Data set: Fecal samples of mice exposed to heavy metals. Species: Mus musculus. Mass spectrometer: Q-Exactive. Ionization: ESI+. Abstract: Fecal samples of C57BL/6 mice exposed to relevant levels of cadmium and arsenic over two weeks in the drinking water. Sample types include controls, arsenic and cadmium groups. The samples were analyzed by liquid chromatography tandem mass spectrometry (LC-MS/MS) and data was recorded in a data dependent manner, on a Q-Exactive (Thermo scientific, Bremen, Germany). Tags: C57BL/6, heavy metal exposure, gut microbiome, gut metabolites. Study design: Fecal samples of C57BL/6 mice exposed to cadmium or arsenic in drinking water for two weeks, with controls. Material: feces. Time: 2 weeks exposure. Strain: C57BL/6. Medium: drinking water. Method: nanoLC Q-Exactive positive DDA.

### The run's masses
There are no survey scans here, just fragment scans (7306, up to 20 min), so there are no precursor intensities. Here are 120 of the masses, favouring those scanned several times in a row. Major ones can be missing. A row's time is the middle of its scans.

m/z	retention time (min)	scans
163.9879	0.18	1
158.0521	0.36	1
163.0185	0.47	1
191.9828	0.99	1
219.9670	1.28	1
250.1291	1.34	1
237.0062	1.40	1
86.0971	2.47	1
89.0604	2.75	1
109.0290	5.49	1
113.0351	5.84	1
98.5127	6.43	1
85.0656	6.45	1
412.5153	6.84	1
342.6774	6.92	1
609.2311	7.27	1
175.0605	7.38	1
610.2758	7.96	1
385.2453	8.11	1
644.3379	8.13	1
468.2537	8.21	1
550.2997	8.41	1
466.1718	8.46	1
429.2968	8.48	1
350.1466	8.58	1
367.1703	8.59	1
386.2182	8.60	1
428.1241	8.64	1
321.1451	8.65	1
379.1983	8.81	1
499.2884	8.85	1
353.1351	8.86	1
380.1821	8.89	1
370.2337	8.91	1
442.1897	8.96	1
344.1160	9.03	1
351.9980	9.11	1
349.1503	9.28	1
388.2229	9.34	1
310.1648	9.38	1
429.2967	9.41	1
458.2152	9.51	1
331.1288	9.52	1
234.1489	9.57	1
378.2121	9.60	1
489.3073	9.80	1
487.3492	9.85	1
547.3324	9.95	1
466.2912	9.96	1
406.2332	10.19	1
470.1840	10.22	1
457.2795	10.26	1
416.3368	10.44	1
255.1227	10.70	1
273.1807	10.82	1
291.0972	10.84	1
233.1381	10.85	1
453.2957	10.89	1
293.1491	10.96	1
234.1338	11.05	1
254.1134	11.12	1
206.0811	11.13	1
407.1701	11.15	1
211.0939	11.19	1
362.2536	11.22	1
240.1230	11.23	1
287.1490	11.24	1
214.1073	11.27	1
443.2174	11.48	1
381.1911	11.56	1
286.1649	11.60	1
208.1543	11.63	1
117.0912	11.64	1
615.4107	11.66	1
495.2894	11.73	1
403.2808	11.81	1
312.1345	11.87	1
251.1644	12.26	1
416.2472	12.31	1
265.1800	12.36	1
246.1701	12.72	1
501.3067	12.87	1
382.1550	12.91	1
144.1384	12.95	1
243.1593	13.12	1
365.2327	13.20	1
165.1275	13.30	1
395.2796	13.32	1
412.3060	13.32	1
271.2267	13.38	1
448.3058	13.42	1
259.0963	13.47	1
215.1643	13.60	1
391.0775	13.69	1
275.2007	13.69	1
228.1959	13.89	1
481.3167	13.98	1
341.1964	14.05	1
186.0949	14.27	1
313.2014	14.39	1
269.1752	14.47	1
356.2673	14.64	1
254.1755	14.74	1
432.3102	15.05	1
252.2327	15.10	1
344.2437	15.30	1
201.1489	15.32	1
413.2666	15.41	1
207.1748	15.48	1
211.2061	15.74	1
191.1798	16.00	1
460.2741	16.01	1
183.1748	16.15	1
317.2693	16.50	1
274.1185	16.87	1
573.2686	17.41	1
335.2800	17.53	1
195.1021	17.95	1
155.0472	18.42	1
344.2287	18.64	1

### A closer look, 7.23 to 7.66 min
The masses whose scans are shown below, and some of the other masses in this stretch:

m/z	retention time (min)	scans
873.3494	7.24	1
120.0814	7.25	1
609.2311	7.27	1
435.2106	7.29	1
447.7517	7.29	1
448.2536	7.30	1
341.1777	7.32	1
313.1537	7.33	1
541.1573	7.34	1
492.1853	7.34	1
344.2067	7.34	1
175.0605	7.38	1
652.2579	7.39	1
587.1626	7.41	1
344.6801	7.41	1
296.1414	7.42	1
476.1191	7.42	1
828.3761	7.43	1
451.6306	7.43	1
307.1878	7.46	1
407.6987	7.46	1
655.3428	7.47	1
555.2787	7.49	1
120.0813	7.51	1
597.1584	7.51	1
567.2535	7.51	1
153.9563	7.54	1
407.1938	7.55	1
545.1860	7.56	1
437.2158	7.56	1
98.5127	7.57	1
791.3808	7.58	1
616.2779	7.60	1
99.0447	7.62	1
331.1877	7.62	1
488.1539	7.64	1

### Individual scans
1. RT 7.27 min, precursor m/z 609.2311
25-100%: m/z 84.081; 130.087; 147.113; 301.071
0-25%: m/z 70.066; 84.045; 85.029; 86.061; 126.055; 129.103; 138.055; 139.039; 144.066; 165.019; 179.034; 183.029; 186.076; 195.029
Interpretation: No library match. Tentative formulas, best first: C28H37N2O13+, score 0.12. Low-mass fragments fit 147.113 C6H15N2O2+, 84.081 C5H10N+, 70.066 C4H8N+. Possible markers: 84.081 (lysine or pipecolate immonium).

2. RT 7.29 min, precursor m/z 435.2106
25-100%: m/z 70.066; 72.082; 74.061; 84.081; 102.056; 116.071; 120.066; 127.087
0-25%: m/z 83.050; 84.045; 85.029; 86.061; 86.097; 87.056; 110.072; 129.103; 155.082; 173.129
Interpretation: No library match. No formula scored well. Low-mass fragments fit 120.066 C4H10NO3+, 116.071 C5H10NO2+, 102.056 C4H8NO2+, 87.056 C3H7N2O+, 86.097 C5H12N+, 86.061 C4H8NO+, 85.029 C4H5O2+, 84.081 C5H10N+, 84.045 C4H6NO+, 83.050 C5H7O+, 74.061 C3H8NO+, 72.082 C4H10N+, 70.066 C4H8N+. Possible markers: 86.097 (leucine or isoleucine immonium), 84.081 (lysine or pipecolate immonium), 84.045 (glutamate or glutamine fragment).

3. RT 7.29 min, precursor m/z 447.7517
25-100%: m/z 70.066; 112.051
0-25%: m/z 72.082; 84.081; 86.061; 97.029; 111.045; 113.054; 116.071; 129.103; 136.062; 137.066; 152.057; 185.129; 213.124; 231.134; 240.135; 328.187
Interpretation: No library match. No formula scored well. Low-mass fragments fit 86.061 C4H8NO+, 70.066 C4H8N+. Possible markers: 70.066 (proline immonium).

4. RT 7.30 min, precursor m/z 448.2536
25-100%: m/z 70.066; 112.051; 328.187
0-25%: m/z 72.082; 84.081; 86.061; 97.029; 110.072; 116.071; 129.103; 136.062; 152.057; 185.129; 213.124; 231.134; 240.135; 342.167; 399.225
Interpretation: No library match. No formula scored well. Low-mass fragments fit 116.071 C5H10NO2+, 97.029 C5H5O2+, 86.061 C4H8NO+, 84.081 C5H10N+, 72.082 C4H10N+, 70.066 C4H8N+. Possible markers: 70.066 (proline immonium).

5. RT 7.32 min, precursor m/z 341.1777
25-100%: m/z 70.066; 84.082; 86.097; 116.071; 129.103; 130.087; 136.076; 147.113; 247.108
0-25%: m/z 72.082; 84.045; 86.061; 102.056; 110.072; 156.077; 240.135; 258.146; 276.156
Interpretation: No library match. No formula scored well. Low-mass fragments fit 156.077 C6H10N3O2+, 116.071 C5H10NO2+, 102.056 C4H8NO2+, 86.097 C5H12N+, 86.061 C4H8NO+, 84.082 C5H10N+, 84.045 C4H6NO+, 72.082 C4H10N+, 70.066 C4H8N+. Possible markers: 86.097 (leucine or isoleucine immonium), 84.082 (lysine or pipecolate immonium), 84.045 (glutamate or glutamine fragment).

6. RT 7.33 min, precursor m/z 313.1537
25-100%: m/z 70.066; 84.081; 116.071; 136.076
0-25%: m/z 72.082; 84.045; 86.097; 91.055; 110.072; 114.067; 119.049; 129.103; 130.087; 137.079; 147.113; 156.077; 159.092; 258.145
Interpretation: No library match. Tentative formulas, best first: C18H21N2O3+, score 0.13. Low-mass fragments fit 159.092 C10H11N2+, 147.113 C6H15N2O2+, 116.071 C5H10NO2+, 91.055 C7H7+, 86.097 C5H12N+, 84.081 C5H10N+, 84.045 C4H6NO+, 72.082 C4H10N+, 70.066 C4H8N+. Possible markers: 86.097 (leucine or isoleucine immonium), 84.081 (lysine or pipecolate immonium), 70.066 (proline immonium).

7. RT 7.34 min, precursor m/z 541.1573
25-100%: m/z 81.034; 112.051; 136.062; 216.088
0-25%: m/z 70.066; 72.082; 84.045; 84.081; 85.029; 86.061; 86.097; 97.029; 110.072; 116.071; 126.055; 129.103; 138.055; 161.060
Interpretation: Best ion formula, uncertain: C19H26N8O9P+. Likely class: Pyrimidine nucleotides.
Peak assignments: 70.066: C4H8N+ | 72.082: C4H10N+ | 81.034: C5H5O+ | 84.045: C4H6NO+ | 84.081: C5H10N+ | 85.029: C4H5O2+ | 110.072: C5H8N3+ | 112.051: C4H6N3O+ | 116.071: C5H10NO2+ | 126.055: C6H8NO2+ | 136.062: C5H6N5+

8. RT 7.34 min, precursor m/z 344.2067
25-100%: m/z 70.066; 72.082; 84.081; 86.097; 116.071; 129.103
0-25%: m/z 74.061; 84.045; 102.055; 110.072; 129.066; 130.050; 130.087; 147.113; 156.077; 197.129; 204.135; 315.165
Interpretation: Best ion formula, uncertain: C17H30NO6+. This spectrum alone may not be enough to confirm it.
Peak assignments: 70.066: C4H8N+ | 72.082: C4H10N+ | 74.061: C3H8NO+ | 84.045: C4H6NO+ | 84.081: C5H10N+ | 86.097: C5H12N+ | 102.055: C4H8NO2+ | 116.071: C5H10NO2+ | 130.050: C5H8NO3+ | 130.087: C6H12NO2+

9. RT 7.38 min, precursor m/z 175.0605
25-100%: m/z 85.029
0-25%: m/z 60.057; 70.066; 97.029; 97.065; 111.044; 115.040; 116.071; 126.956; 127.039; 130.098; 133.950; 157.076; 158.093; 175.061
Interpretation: Formula only (level 4): ion C7H11O5+; adduct uncertain.
Peak assignments: 85.029: C4H5O2+ loss of C3H6O3 | 97.029: C5H5O2+ loss of C2H6O3 | 97.065: C6H9O+ loss of CH2O4 | 115.040: C5H7O3+ loss of C2H4O2 | 127.039: C6H7O3+ loss of CH4O2 | 175.061: C7H11O5+ (precursor)

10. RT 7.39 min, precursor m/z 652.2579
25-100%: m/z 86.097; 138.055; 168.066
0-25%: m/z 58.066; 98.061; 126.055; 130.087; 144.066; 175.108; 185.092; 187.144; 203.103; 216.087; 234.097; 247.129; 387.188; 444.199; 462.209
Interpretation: Best ion formula, uncertain: C26H42N3O16+.
Peak assignments: 58.066: C3H8N+ | 86.097: C5H12N+ | 98.061: C5H8NO+ | 126.055: C6H8NO2+ | 130.087: C6H12NO2+ | 138.055: C7H8NO2+ | 144.066: C6H10NO3+ | 168.066: C8H10NO3+ | 175.108: C7H15N2O3+ | 185.092: C8H13N2O3+ | 187.144: C9H19N2O2+ | 203.103: C8H15N2O4+ | 216.087: C9H14NO5+ | 234.097: C9H16NO6+ | 247.129: C10H19N2O5+ | 387.188: C15H31O11+ | 444.199: C19H30N3O9+ | 462.209: C19H32N3O10+

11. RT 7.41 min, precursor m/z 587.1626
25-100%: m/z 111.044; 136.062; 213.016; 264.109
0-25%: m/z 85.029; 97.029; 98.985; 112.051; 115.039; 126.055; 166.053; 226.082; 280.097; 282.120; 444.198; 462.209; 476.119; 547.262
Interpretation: C20H28N8O11P+; most likely C20H27N8O11P as [M+H]+. No structure assigned.
Peak assignments: 85.029: C4H5O2+ | 97.029: C5H5O2+ | 111.044: C6H7O2+ | 112.051: C4H6N3O+ | 115.039: C5H7O3+

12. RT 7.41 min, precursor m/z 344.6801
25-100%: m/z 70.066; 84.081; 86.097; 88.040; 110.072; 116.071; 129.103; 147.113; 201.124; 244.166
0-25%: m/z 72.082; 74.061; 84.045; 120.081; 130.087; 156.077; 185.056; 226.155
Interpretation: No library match. No formula scored well. Low-mass fragments fit 120.081 C8H10N+, 116.071 C5H10NO2+, 88.040 C3H6NO2+, 86.097 C5H12N+, 84.081 C5H10N+, 84.045 C4H6NO+, 74.061 C3H8NO+, 72.082 C4H10N+, 70.066 C4H8N+. Possible markers: 86.097 (leucine or isoleucine immonium), 84.081 (lysine or pipecolate immonium), 70.066 (proline immonium).

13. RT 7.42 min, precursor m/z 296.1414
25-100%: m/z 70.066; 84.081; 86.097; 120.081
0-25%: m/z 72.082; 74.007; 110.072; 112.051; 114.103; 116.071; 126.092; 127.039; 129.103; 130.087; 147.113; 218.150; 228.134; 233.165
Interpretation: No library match. Tentative formulas, best first: C16H23ClNO2+, score 0.16. Low-mass fragments fit 120.081 C8H10N+, 116.071 C5H10NO2+, 86.097 C5H12N+, 84.081 C5H10N+, 72.082 C4H10N+, 70.066 C4H8N+. Possible markers: 120.081 (phenylalanine immonium), 84.081 (lysine or pipecolate immonium), 70.066 (proline immonium).

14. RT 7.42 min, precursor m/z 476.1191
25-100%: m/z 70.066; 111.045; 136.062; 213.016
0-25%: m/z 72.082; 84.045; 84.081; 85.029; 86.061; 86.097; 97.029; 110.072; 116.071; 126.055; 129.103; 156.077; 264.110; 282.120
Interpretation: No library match. Tentative formulas, best first: C16H23N5O10P+, score 0.19. Low-mass fragments fit 156.077 C6H10N3O2+, 116.071 C5H10NO2+, 97.029 C5H5O2+, 86.097 C5H12N+, 86.061 C4H8NO+, 85.029 C4H5O2+, 84.081 C5H10N+, 84.045 C4H6NO+, 72.082 C4H10N+, 70.066 C4H8N+. Possible markers: 84.081 (lysine or pipecolate immonium), 70.066 (proline immonium).

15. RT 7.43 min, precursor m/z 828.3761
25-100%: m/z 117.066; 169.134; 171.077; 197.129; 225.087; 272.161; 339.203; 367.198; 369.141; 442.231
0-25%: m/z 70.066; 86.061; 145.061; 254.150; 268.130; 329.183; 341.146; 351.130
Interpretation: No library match. No formula scored well. Low-mass fragments fit 171.077 C7H11N2O3+, 145.061 C5H9N2O3+, 117.066 C4H9N2O2+, 86.061 C4H8NO+, 70.066 C4H8N+. Possible markers: 70.066 (proline immonium).

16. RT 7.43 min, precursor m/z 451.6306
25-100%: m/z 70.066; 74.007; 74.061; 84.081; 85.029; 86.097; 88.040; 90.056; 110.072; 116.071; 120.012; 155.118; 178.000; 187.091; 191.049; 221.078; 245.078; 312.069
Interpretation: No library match. No formula scored well. Low-mass fragments fit 116.071 C5H10NO2+, 90.056 C3H8NO2+, 88.040 C3H6NO2+, 86.097 C5H12N+, 85.029 C4H5O2+, 84.081 C5H10N+, 74.061 C3H8NO+, 70.066 C4H8N+. Possible markers: 86.097 (leucine or isoleucine immonium), 84.081 (lysine or pipecolate immonium), 70.066 (proline immonium).

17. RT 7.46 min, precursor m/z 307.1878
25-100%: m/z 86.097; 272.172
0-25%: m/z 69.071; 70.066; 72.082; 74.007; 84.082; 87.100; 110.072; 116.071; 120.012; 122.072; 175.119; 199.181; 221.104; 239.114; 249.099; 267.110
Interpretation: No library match. No formula scored well. Low-mass fragments fit 116.071 C5H10NO2+, 86.097 C5H12N+, 84.082 C5H10N+, 70.066 C4H8N+. Possible markers: 86.097 (leucine or isoleucine immonium).

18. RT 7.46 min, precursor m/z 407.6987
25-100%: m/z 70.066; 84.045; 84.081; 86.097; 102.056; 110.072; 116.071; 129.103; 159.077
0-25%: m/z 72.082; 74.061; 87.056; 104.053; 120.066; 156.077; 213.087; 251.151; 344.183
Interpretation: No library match. No formula scored well. Low-mass fragments fit 159.077 C6H11N2O3+, 156.077 C6H10N3O2+, 120.066 C4H10NO3+, 116.071 C5H10NO2+, 102.056 C4H8NO2+, 87.056 C3H7N2O+, 86.097 C5H12N+, 84.081 C5H10N+, 84.045 C4H6NO+, 74.061 C3H8NO+, 72.082 C4H10N+, 70.066 C4H8N+. Possible markers: 86.097 (leucine or isoleucine immonium), 84.081 (lysine or pipecolate immonium), 84.045 (glutamate or glutamine fragment).

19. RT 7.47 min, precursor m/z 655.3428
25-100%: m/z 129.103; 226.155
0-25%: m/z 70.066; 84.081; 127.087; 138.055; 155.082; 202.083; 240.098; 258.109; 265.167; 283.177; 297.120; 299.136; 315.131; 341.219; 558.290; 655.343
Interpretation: C28H47N8O10+; most likely C28H46N8O10 as [M+H]+. No structure assigned. Likely class: Polypeptides.
Peak assignments: 70.066: C4H8N+ | 84.081: C5H10N+ | 127.087: C6H11N2O+ | 129.103: C6H13N2O+ | 155.082: C7H11N2O2+ | 202.083: C7H12N3O4+ | 226.155: C11H20N3O2+ | 240.098: C10H14N3O4+ | 258.109: C10H16N3O5+ | 655.343: C28H47N8O10+ (precursor)
Structure candidates for C28H46N8O10 [M+H]+, most likely first: 0.20 CC(=O)NC(C)C(=O)NC(CO)C(=O)NCC(=O)NCC(=O)N1CCCC1C(=O)NC(CCCCN)C(=O)N1CCCC1C(=O)O (in silico) | 0.80 none of these

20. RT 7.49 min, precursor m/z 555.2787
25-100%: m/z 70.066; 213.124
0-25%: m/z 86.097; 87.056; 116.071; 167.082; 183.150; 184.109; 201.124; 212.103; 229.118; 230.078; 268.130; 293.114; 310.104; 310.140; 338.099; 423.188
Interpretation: C24H39N6O9+; most likely C24H38N6O9 as [M+H]+. No structure assigned. Likely class: Polypeptides.
Peak assignments: 70.066: C4H8N+ | 86.097: C5H12N+ | 87.056: C3H7N2O+ | 116.071: C5H10NO2+ | 167.082: C8H11N2O2+ | 213.124: C10H17N2O3+ | 229.118: C10H17N2O4+ | 293.114: C14H17N2O5+ | 310.104: C13H16N3O6+ | 338.099: C14H16N3O7+

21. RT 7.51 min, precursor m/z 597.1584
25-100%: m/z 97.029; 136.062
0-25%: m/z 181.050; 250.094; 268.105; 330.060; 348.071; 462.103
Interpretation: [M+H]+ of C20H25N10O10P; a weak lead is Nc1ncnc2c1ncn2C1OC(COP(=O)(O)OC2C(CO)OC(n3cnc4c(N)ncnc43)C2O)C(O)C1O or something close to it. Likely class: Purine nucleotides.
Peak assignments: 97.029: C5H5O2+
Structure candidates for C20H25N10O10P [M+H]+, most likely first: 0.32 Nc1ncnc2c1ncn2C1OC(COP(=O)(O)OC2C(CO)OC(n3cnc4c(N)ncnc43)C2O)C(O)C1O | 0.10 Nc1ncnc2c1ncn2C1OC(COP(=O)(O)OC2C(O)C(CO)OC2n2cnc3c(N)ncnc32)C(O)C1O | 0.04 Nc1ncnc2c1ncn2C1OC(COP(=O)(O)OCC2OC(n3cnc4c(N)ncnc43)C(O)C2O)C(O)C1O | 0.04 COC1OC(n2cnc3c(N)ncnc32)C(O)C1OP(=O)(O)OCC1OC(n2cnc3c(N)ncnc32)C(O)C1O | 0.50 none of these

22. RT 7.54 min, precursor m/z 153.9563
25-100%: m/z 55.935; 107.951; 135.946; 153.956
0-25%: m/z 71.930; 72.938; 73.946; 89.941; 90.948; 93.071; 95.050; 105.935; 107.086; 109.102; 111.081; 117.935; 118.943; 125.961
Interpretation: Likely inorganic or metal-containing ion.

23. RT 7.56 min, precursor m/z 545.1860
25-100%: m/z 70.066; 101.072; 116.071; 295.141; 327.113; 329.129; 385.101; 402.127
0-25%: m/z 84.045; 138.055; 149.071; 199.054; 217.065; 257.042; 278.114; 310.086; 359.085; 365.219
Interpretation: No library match. No formula scored well. Low-mass fragments fit 116.071 C5H10NO2+, 101.072 C4H9N2O+, 84.045 C4H6NO+, 70.066 C4H8N+. Possible markers: 84.045 (glutamate or glutamine fragment), 70.066 (proline immonium).

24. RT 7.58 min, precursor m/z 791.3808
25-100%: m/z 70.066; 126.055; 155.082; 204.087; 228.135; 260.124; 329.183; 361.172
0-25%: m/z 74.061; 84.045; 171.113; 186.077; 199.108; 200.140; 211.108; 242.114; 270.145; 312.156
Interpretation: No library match. No formula scored well. Low-mass fragments fit 84.045 C4H6NO+, 74.061 C3H8NO+, 70.066 C4H8N+. Possible markers: 70.066 (proline immonium).

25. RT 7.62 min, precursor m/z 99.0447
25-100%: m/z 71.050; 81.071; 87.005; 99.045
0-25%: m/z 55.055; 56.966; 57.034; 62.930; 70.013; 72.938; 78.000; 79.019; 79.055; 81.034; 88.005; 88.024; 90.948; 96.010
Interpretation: Best ion formula, uncertain: C5H7O2+. Much of the strong signal is not assigned to this ion.

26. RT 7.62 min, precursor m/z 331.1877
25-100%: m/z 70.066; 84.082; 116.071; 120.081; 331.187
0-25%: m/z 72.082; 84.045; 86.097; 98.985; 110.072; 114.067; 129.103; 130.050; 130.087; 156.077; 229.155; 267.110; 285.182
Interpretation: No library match. No formula scored well. Neutral losses: CH2O2 to 285.182. Low-mass fragments fit 156.077 C6H10N3O2+, 130.050 C5H8NO3+, 120.081 C8H10N+, 116.071 C5H10NO2+, 86.097 C5H12N+, 84.082 C5H10N+, 84.045 C4H6NO+, 72.082 C4H10N+, 70.066 C4H8N+. Possible markers: 120.081 (phenylalanine immonium), 86.097 (leucine or isoleucine immonium), 84.082 (lysine or pipecolate immonium).

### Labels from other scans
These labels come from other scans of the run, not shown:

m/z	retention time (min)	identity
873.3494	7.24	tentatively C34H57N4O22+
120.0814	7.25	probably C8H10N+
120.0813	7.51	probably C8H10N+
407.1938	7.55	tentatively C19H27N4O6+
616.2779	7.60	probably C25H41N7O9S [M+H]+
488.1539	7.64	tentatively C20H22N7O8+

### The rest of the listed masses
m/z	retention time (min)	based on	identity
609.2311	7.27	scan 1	unlabelled
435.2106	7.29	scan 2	unlabelled
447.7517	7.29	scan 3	unlabelled
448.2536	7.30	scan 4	unlabelled
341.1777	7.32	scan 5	unlabelled
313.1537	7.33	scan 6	unlabelled
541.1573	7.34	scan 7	tentatively C19H26N8O9P+
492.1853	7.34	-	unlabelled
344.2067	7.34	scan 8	tentatively C17H30NO6+
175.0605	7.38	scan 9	C7H11O5+
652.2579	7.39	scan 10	tentatively C26H42N3O16+
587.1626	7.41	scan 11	probably C20H27N8O11P [M+H]+
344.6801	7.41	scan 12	unlabelled
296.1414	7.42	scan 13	unlabelled
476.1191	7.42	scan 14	unlabelled
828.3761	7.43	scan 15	unlabelled
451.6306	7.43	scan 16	unlabelled
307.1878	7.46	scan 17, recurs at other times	unlabelled (perhaps background, or a peak's tail)
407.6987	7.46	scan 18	unlabelled
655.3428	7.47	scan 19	probably C28H46N8O10 [M+H]+
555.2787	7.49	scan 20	probably C24H38N6O9 [M+H]+
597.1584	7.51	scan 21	tentatively Nc1ncnc2c1ncn2C1OC(COP(=O)(O)OC2C(CO)OC(n3cnc4c(N)ncnc43)C2O)C(O)C1O or an isomer, C20H25N10O10P [M+H]+
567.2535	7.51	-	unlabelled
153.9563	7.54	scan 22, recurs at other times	probably an inorganic or metal-containing ion (perhaps background, or a peak's tail)
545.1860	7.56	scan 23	unlabelled
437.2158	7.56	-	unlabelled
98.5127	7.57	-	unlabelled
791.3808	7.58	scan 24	unlabelled
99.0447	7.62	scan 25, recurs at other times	tentatively C5H7O2+ (the spectrum may be mixed) (perhaps background, or a peak's tail)
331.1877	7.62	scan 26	unlabelled